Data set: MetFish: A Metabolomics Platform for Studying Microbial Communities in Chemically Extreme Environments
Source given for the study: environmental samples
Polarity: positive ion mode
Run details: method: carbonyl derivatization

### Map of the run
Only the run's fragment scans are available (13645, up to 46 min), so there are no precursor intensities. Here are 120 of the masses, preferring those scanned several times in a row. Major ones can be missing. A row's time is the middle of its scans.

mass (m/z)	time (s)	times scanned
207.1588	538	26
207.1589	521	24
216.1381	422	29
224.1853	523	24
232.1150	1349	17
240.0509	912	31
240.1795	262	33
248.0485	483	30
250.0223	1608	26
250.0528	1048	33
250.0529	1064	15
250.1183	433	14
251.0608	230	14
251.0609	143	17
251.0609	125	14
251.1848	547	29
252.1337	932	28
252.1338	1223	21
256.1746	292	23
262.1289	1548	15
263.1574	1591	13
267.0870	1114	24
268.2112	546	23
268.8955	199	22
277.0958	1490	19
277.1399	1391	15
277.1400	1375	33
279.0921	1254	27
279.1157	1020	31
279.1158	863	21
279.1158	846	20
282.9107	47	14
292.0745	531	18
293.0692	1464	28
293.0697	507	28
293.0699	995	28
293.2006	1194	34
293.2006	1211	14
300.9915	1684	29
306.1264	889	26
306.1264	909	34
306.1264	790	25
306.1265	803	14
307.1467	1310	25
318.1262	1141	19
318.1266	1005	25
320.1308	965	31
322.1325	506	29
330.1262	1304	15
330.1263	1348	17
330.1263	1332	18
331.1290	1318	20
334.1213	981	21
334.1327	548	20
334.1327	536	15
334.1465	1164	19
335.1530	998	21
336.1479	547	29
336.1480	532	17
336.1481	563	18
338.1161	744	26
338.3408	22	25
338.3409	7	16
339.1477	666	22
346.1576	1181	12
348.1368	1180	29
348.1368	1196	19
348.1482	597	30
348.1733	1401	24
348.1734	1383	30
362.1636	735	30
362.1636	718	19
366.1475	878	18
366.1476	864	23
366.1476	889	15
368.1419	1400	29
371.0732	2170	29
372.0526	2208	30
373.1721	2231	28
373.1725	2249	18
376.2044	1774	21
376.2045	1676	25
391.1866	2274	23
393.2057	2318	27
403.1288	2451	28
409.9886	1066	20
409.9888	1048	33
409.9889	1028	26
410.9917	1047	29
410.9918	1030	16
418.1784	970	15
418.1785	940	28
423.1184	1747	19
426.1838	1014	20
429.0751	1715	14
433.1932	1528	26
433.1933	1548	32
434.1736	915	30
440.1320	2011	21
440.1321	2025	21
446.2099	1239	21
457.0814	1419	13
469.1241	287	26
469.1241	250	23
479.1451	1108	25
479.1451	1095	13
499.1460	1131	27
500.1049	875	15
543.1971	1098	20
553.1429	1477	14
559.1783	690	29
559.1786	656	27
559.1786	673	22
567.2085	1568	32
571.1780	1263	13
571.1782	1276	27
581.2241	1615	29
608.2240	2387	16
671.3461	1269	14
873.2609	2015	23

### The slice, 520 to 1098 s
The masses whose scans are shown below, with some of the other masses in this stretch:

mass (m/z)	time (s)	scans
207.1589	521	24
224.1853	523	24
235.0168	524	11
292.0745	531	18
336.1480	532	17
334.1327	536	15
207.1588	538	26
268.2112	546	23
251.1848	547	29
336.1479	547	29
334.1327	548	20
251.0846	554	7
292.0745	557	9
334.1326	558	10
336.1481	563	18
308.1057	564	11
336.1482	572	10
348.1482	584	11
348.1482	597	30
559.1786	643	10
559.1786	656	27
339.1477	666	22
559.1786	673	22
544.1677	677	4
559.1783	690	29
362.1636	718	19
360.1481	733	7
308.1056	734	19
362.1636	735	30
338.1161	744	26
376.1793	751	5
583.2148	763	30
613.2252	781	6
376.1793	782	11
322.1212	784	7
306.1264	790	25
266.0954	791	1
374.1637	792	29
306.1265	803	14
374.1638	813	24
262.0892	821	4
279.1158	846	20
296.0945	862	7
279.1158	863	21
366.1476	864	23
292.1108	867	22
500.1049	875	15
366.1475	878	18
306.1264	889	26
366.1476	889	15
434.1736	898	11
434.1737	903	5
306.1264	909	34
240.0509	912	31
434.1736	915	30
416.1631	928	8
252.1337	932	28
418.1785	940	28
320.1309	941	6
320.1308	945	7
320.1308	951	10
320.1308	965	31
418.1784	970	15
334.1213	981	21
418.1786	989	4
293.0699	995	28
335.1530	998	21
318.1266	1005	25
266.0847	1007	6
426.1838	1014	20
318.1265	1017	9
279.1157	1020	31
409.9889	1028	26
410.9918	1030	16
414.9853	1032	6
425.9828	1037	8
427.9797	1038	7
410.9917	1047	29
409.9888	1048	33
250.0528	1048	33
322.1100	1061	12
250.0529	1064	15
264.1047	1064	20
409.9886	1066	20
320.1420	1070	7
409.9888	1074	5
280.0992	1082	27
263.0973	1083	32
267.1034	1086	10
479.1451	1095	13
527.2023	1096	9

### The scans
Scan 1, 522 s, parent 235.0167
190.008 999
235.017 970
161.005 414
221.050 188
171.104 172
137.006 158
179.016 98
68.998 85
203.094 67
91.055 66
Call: Tentative composition C10H7N2O3S+.

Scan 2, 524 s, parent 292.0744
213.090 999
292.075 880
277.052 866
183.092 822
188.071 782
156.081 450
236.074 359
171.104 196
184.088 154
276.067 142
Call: Ion C13H14N3O3S+, likely [M+H]+ of C13H13N3O3S; structure open.
Peaks:
- 156.081 C11H10N+
- 183.092 C12H11N2+
- 184.088 C11H10N3+
- 188.071 C11H10NO2+
- 292.075 precursor

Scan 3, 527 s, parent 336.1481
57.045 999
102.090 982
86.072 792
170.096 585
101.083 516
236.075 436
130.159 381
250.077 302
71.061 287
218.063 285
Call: Tentative composition C15H22N5O2S+.
Peaks:
- 57.045 C2H5N2+
- 71.061 C3H7N2+
- 86.072 C3H8N3+
- 170.096 C12H12N+
- 218.063 C12H12NOS+
- 250.077 C10H12N5OS+ loss of C5H10O

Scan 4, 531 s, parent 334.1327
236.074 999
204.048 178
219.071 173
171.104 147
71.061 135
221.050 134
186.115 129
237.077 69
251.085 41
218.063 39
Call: Small ions: 71.061 C3H7N2+. Candidate ion formulas, none certain: C15H20N5O2S+, score 0.21.

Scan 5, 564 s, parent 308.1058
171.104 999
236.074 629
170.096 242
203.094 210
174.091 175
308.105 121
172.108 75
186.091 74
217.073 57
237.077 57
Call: Ion C14H18N3O3S+, likely [M+H]+ of C14H17N3O3S; structure open.
Peaks:
- 170.096 C12H12N+
- 186.091 C12H12NO+
- 308.105 precursor
Chance of each structure for C14H17N3O3S [M+H]+:
- 0.13 CC(=O)NNS(=O)(=O)c1cccc2c(N(C)C)cccc12 (in silico)
- 0.04 CN(C)c1cccc2c(S(=O)(=O)NCC(N)=O)cccc12
- 0.83 not listed

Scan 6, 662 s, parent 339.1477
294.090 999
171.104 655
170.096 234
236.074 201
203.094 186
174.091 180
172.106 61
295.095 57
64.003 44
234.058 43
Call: Neutral losses: C2H7N to 294.090. Candidate ion formulas, none certain: C15H23N4O3S+, score 0.15.

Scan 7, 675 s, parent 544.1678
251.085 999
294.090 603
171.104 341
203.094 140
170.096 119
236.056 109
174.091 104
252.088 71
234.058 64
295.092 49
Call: Candidate ion formulas, none certain: C23H30NO14+, score 0.27.

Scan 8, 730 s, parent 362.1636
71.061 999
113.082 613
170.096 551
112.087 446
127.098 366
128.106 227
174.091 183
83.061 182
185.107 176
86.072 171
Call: Tentative composition C17H24N5O2S+.
Peaks:
- 71.061 C3H7N2+
- 83.061 C4H7N2+
- 86.072 C3H8N3+
- 112.087 C5H10N3+
- 113.082 C4H9N4+
- 127.098 C5H11N4+
- 170.096 C12H12N+
- 185.107 C12H13N2+

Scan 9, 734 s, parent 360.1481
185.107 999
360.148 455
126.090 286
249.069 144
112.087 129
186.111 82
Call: Tentative composition C19H23ClN3O2+. This scan alone may not settle the call.
Peaks:
- 112.087 C5H10N3+
- 185.107 C12H13N2+
- 249.069 C14H14ClO2+
- 360.148 precursor

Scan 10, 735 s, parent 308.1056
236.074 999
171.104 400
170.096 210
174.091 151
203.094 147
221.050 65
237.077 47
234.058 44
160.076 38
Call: Ion C14H18N3O3S+, likely [M+H]+ of C14H17N3O3S; structure open. Likely class: Naphthalenes.
Peaks:
- 170.096 C12H12N+
- 234.058 C12H12NO2S+ loss of C2H6N2O
Chance of each structure for C14H17N3O3S [M+H]+:
- 0.13 CC(=O)NNS(=O)(=O)c1cccc2c(N(C)C)cccc12 (in silico)
- 0.04 CN(C)c1cccc2c(S(=O)(=O)NCC(N)=O)cccc12
- 0.83 not listed

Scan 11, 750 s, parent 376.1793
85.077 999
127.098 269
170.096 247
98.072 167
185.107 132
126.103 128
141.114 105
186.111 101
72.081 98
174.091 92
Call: Small ions: 85.077 C4H9N2+, 72.081 C4H10N+. Candidate ion formulas, none certain: C18H26N5O2S+, score 0.11.

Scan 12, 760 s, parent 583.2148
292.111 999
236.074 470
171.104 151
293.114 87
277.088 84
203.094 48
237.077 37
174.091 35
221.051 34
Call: Tentative composition C28H35N6O4S2+.

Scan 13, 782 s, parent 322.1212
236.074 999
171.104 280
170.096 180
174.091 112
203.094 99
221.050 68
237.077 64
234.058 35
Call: Tentative composition C15H20N3O3S+. Likely class: Naphthalenes.
Peaks:
- 170.096 C12H12N+

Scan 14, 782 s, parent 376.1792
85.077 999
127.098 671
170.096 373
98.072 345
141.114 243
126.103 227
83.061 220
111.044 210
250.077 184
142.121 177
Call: Small ions: 85.077 C4H9N2+.

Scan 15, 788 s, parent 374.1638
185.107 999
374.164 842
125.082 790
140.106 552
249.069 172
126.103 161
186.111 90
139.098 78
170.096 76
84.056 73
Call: No confident match or formula.

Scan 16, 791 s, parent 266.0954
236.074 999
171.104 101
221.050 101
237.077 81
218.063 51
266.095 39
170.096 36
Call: Reads as metal adduct ion.

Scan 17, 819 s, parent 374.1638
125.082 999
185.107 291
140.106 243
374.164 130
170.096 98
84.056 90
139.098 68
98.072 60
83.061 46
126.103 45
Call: No confident match or formula.

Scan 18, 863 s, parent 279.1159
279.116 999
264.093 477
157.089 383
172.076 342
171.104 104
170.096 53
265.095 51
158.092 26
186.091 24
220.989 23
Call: [M+H]+ of C14H18N2O2S; a weak lead is 5-(dimethylamino)-N,N-dimethylnaphthalene-1-sulfonamide, CN(C)c1cccc2c(S(=O)(=O)N(C)C)cccc12 or something close to it. Likely class: Naphthalenes.
Peaks:
- 170.096 C12H12N+
- 172.076 C11H10NO+
- 186.091 C12H12NO+ loss of C2H7NOS
- 279.116 precursor
Chance of each structure for C14H18N2O2S [M+H]+:
- 0.18 5-(dimethylamino)-N,N-dimethylnaphthalene-1-sulfonamide, CN(C)c1cccc2c(S(=O)(=O)N(C)C)cccc12
- 0.18 5-(dimethylamino)-N-ethylnaphthalene-1-sulfonamide, CCNS(=O)(=O)c1cccc2c(N(C)C)cccc12
- 0.64 not listed

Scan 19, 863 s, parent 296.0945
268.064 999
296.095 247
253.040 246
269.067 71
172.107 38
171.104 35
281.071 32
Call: Neutral losses: C2H4 to 268.064. Candidate ion formulas, none certain: C14H18NO4S+, score 0.39.

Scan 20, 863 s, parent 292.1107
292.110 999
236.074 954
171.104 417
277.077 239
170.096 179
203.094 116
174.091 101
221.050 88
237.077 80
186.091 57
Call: Ion C14H18N3O2S+, likely [M+H]+ of C14H17N3O2S; structure open.
Peaks:
- 170.096 C12H12N+
- 186.091 C12H12NO+
- 292.110 precursor
Chance of each structure for C14H17N3O2S [M+H]+:
- 0.28 CC=NNS(=O)(=O)c1cccc2c(N(C)C)cccc12
- 0.72 not listed

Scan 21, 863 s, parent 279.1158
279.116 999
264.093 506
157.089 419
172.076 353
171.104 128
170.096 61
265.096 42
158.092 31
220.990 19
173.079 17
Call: [M+H]+ of C14H18N2O2S; a weak lead is 5-(dimethylamino)-N,N-dimethylnaphthalene-1-sulfonamide, CN(C)c1cccc2c(S(=O)(=O)N(C)C)cccc12 or something close to it.
Peaks:
- 170.096 C12H12N+
- 172.076 C11H10NO+
- 279.116 precursor
Chance of each structure for C14H18N2O2S [M+H]+:
- 0.18 5-(dimethylamino)-N,N-dimethylnaphthalene-1-sulfonamide, CN(C)c1cccc2c(S(=O)(=O)N(C)C)cccc12
- 0.18 5-(dimethylamino)-N-ethylnaphthalene-1-sulfonamide, CCNS(=O)(=O)c1cccc2c(N(C)C)cccc12
- 0.64 not listed

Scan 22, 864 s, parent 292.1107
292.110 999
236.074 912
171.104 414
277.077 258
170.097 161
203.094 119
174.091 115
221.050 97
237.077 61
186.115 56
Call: Ion C14H18N3O2S+, likely [M+H]+ of C14H17N3O2S; structure open.
Peaks:
- 170.097 C12H12N+
- 292.110 precursor
Chance of each structure for C14H17N3O2S [M+H]+:
- 0.28 CC=NNS(=O)(=O)c1cccc2c(N(C)C)cccc12
- 0.72 not listed

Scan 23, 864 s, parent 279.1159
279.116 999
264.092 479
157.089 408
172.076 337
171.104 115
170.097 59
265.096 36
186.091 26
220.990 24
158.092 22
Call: [M+H]+ of C14H18N2O2S; a weak lead is 5-(dimethylamino)-N,N-dimethylnaphthalene-1-sulfonamide, CN(C)c1cccc2c(S(=O)(=O)N(C)C)cccc12 or something close to it.
Peaks:
- 170.097 C12H12N+
- 172.076 C11H10NO+
- 186.091 C12H12NO+ loss of C2H7NOS
- 279.116 precursor
Chance of each structure for C14H18N2O2S [M+H]+:
- 0.18 5-(dimethylamino)-N,N-dimethylnaphthalene-1-sulfonamide, CN(C)c1cccc2c(S(=O)(=O)N(C)C)cccc12
- 0.18 5-(dimethylamino)-N-ethylnaphthalene-1-sulfonamide, CCNS(=O)(=O)c1cccc2c(N(C)C)cccc12
- 0.64 not listed

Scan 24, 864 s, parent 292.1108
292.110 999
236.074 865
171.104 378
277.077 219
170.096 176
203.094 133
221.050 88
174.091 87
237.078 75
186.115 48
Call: Ion C14H18N3O2S+, likely [M+H]+ of C14H17N3O2S; structure open.
Peaks:
- 170.096 C12H12N+
- 292.110 precursor
Chance of each structure for C14H17N3O2S [M+H]+:
- 0.28 CC=NNS(=O)(=O)c1cccc2c(N(C)C)cccc12
- 0.72 not listed

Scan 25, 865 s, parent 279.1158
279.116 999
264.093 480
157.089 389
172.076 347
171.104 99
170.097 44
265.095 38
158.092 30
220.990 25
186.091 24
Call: [M+H]+ of C14H18N2O2S; a weak lead is 5-(dimethylamino)-N,N-dimethylnaphthalene-1-sulfonamide, CN(C)c1cccc2c(S(=O)(=O)N(C)C)cccc12 or something close to it.
Peaks:
- 170.097 C12H12N+
- 172.076 C11H10NO+
- 186.091 C12H12NO+ loss of C2H7NOS
- 279.116 precursor
Chance of each structure for C14H18N2O2S [M+H]+:
- 0.18 5-(dimethylamino)-N,N-dimethylnaphthalene-1-sulfonamide, CN(C)c1cccc2c(S(=O)(=O)N(C)C)cccc12
- 0.18 5-(dimethylamino)-N-ethylnaphthalene-1-sulfonamide, CCNS(=O)(=O)c1cccc2c(N(C)C)cccc12
- 0.64 not listed

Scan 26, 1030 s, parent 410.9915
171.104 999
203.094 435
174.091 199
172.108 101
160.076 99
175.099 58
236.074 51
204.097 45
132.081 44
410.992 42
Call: Tentative composition C14H15Cl3N3O3S+. The selected precursor is its M+1 isotope peak.

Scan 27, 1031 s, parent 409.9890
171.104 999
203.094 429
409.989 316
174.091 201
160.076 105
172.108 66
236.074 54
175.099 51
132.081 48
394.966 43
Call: Ion C14H15Cl3N3O3S+, likely [M+H]+ of C14H14Cl3N3O3S; structure open.
Peaks:
- 132.081 C9H10N+
- 160.076 C10H10NO+
- 409.989 precursor
Chance of each structure for C14H14Cl3N3O3S [M+H]+:
- 0.20 CN(C)c1cccc2c(S(=O)(=O)NNC(=O)C(Cl)(Cl)Cl)cccc12 (in silico)
- 0.80 not listed

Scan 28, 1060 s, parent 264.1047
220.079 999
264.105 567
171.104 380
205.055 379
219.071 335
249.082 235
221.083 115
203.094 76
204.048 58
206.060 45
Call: Ion C14H18NO2S+, likely [M+H]+ of C14H17NO2S; structure open. Likely class: Naphthalenes.
Peaks:
- 204.048 C11H10NOS+ loss of C3H8O
- 220.079 C12H14NOS+ loss of C2H4O
- 264.105 precursor

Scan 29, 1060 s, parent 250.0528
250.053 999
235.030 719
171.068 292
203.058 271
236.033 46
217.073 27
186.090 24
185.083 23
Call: Ion C12H12NO3S+, likely [M+H]+ of C12H11NO3S; structure open.

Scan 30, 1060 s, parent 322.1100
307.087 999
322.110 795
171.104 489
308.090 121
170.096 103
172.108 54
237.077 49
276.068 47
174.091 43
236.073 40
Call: Ion C16H20NO4S+, likely [M+H]+ of C16H19NO4S; structure open.
Peaks:
- 170.096 C12H12N+
- 276.068 C14H14NO3S+ loss of C2H6O
- 322.110 precursor
Chance of each structure for C16H19NO4S [M+H]+:
- 0.22 CCOC(=O)CS(=O)(=O)c1cccc2c(N(C)C)cccc12 (in silico)
- 0.78 not listed

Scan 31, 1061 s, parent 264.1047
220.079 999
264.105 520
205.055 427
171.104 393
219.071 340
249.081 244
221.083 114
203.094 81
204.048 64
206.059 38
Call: Ion C14H18NO2S+, likely [M+H]+ of C14H17NO2S; structure open.
Peaks:
- 204.048 C11H10NOS+ loss of C3H8O
- 220.079 C12H14NOS+ loss of C2H4O
- 264.105 precursor

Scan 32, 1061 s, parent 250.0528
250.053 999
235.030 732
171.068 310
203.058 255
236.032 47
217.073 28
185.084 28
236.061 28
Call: Ion C12H12NO3S+, likely [M+H]+ of C12H11NO3S; structure open.

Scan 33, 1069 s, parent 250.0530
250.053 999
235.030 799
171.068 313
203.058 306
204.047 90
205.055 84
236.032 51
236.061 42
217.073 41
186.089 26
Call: Ion C12H12NO3S+, likely [M+H]+ of C12H11NO3S; structure open.
Peaks:
- 204.047 C11H10NOS+ loss of CH2O2
- 250.053 precursor

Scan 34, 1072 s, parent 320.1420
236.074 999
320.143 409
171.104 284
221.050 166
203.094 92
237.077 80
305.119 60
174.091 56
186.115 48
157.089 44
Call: Ion C16H22N3O2S+, likely [M+H]+ of C16H21N3O2S; structure open.
Chance of each structure for C16H21N3O2S [M+H]+:
- 0.14 N,N-dimethyl-5-piperazin-1-ylsulfonylnaphthalen-1-amine, CN(C)c1cccc2c(S(=O)(=O)N3CCNCC3)cccc12
- 0.03 CCC(C)=NNS(=O)(=O)c1cccc2c(N(C)C)cccc12 (in silico)
- 0.83 not listed

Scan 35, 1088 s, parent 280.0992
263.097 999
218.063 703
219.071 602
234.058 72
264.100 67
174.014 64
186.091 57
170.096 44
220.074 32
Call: Ion C14H18NO3S+, likely [M+H]+ of C14H17NO3S; structure open. Likely class: Naphthalenes.
Peaks:
- 170.096 C12H12N+
- 186.091 C12H12NO+ loss of C2H6O2S
- 218.063 C12H12NOS+ loss of C2H6O2
- 234.058 C12H12NO2S+ loss of C2H6O

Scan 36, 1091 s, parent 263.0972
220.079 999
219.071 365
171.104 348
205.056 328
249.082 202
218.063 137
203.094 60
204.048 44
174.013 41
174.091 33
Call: Probably not a sample metabolite as such: calcium adduct ion, CaC16H17N+.

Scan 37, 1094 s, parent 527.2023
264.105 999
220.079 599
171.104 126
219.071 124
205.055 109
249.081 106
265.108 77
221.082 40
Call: Tentative composition C28H35N2O4S2+.
Peaks:
- 205.055 C8H13O4S+
- 219.071 C9H15O4S+
- 220.079 C12H14NOS+

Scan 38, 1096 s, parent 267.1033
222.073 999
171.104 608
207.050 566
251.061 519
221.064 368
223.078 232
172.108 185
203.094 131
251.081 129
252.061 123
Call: Tentative composition C15H12FN4+.

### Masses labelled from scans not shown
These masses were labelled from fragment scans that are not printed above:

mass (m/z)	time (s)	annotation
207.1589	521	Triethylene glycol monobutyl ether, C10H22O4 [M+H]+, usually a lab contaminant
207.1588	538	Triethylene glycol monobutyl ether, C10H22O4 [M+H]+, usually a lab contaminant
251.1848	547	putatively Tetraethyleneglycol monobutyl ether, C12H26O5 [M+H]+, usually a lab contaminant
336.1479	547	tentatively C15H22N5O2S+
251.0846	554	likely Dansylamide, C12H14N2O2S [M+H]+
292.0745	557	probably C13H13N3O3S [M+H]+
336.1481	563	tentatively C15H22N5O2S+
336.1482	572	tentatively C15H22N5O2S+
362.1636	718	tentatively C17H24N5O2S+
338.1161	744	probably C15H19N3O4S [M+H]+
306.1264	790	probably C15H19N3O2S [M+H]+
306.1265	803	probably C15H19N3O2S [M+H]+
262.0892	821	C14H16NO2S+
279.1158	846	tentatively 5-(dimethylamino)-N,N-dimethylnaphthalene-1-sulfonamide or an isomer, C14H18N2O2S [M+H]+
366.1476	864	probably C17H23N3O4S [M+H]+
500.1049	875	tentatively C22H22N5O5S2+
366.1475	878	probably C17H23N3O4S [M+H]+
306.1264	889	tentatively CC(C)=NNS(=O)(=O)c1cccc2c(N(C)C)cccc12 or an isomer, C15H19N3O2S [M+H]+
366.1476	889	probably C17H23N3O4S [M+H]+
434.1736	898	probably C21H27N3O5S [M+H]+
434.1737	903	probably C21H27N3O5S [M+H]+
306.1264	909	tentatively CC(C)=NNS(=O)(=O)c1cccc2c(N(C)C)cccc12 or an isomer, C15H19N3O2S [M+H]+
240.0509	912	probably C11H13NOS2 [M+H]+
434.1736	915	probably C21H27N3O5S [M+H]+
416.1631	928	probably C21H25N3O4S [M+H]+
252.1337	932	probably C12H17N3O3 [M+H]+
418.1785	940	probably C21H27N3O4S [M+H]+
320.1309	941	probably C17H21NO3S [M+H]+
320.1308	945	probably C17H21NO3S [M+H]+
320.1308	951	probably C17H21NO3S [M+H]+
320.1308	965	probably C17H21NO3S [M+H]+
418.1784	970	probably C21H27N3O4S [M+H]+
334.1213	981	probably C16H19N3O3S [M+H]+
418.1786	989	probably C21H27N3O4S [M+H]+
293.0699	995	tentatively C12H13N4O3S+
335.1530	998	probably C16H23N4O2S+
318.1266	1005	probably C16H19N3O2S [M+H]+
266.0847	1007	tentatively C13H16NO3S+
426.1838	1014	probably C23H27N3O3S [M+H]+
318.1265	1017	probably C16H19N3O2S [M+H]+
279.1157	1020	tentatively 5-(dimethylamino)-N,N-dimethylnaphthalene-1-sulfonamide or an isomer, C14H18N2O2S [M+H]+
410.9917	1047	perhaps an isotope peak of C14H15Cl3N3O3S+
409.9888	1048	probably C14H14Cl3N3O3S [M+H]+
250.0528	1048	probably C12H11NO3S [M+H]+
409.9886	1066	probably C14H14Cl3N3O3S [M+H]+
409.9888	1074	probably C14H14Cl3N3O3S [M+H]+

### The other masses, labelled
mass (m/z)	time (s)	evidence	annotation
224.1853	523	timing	probably [M+NH4]+ of the molecule that gives 207.1589 (Triethylene glycol monobutyl ether), usually a lab contaminant
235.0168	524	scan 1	tentatively C10H7N2O3S+
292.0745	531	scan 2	probably C13H13N3O3S [M+H]+
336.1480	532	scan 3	tentatively C15H22N5O2S+
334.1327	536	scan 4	not assigned
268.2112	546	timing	probably [M+NH4]+ of the molecule that gives 251.1848 (putatively Tetraethyleneglycol monobutyl ether), usually a lab contaminant
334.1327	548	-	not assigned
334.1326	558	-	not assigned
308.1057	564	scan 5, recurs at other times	probably C14H17N3O3S [M+H]+ (perhaps background, or a peak's tail)
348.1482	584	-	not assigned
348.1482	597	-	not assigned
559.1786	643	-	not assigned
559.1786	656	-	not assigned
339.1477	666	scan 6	not assigned
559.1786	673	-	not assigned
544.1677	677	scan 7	not assigned
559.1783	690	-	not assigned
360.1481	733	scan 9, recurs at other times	tentatively C19H23ClN3O2+ (perhaps background, or a peak's tail)
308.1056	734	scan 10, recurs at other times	probably C14H17N3O3S [M+H]+ (perhaps background, or a peak's tail)
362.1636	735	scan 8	tentatively C17H24N5O2S+
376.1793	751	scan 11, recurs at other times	not assigned (perhaps background, or a peak's tail)
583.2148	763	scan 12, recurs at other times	tentatively C28H35N6O4S2+ (perhaps background, or a peak's tail)
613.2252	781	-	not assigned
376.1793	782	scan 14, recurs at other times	not assigned (perhaps background, or a peak's tail)
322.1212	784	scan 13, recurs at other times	tentatively C15H20N3O3S+ (perhaps background, or a peak's tail)
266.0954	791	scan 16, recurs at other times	probably a metal adduct ion (perhaps background, or a peak's tail)
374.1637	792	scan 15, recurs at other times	not assigned (perhaps background, or a peak's tail)
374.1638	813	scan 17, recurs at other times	not assigned (perhaps background, or a peak's tail)
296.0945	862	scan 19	not assigned
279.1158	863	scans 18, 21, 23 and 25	tentatively 5-(dimethylamino)-N,N-dimethylnaphthalene-1-sulfonamide or an isomer, C14H18N2O2S [M+H]+
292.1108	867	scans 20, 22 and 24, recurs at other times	probably C14H17N3O2S [M+H]+ (perhaps background, or a peak's tail)
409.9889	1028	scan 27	probably C14H14Cl3N3O3S [M+H]+
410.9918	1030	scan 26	perhaps an isotope peak of C14H15Cl3N3O3S+
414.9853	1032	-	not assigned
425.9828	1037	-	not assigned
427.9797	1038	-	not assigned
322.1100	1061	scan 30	probably C16H19NO4S [M+H]+
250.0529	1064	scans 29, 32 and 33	probably C12H11NO3S [M+H]+
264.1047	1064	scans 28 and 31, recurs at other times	probably C14H17NO2S [M+H]+ (perhaps background, or a peak's tail)
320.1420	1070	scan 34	probably C16H21N3O2S [M+H]+
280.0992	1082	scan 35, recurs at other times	probably C14H17NO3S [M+H]+ (perhaps background, or a peak's tail)
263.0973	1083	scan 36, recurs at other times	probably a calcium adduct ion (perhaps background, or a peak's tail)
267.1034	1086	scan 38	tentatively C15H12FN4+
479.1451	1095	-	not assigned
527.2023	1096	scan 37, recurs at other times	tentatively C28H35N2O4S2+ (perhaps background, or a peak's tail)

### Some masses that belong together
- At 521 s, 2 masses probably come from one molecule, Triethylene glycol monobutyl ether (C10H22O4), usually a lab contaminant: 207.1589 [M+H]+ and 224.1853 [M+NH4]+.
- At 547 s, 2 masses probably come from one molecule, putatively Tetraethyleneglycol monobutyl ether (C12H26O5), usually a lab contaminant: 251.1848 [M+H]+ and 268.2112 [M+NH4]+.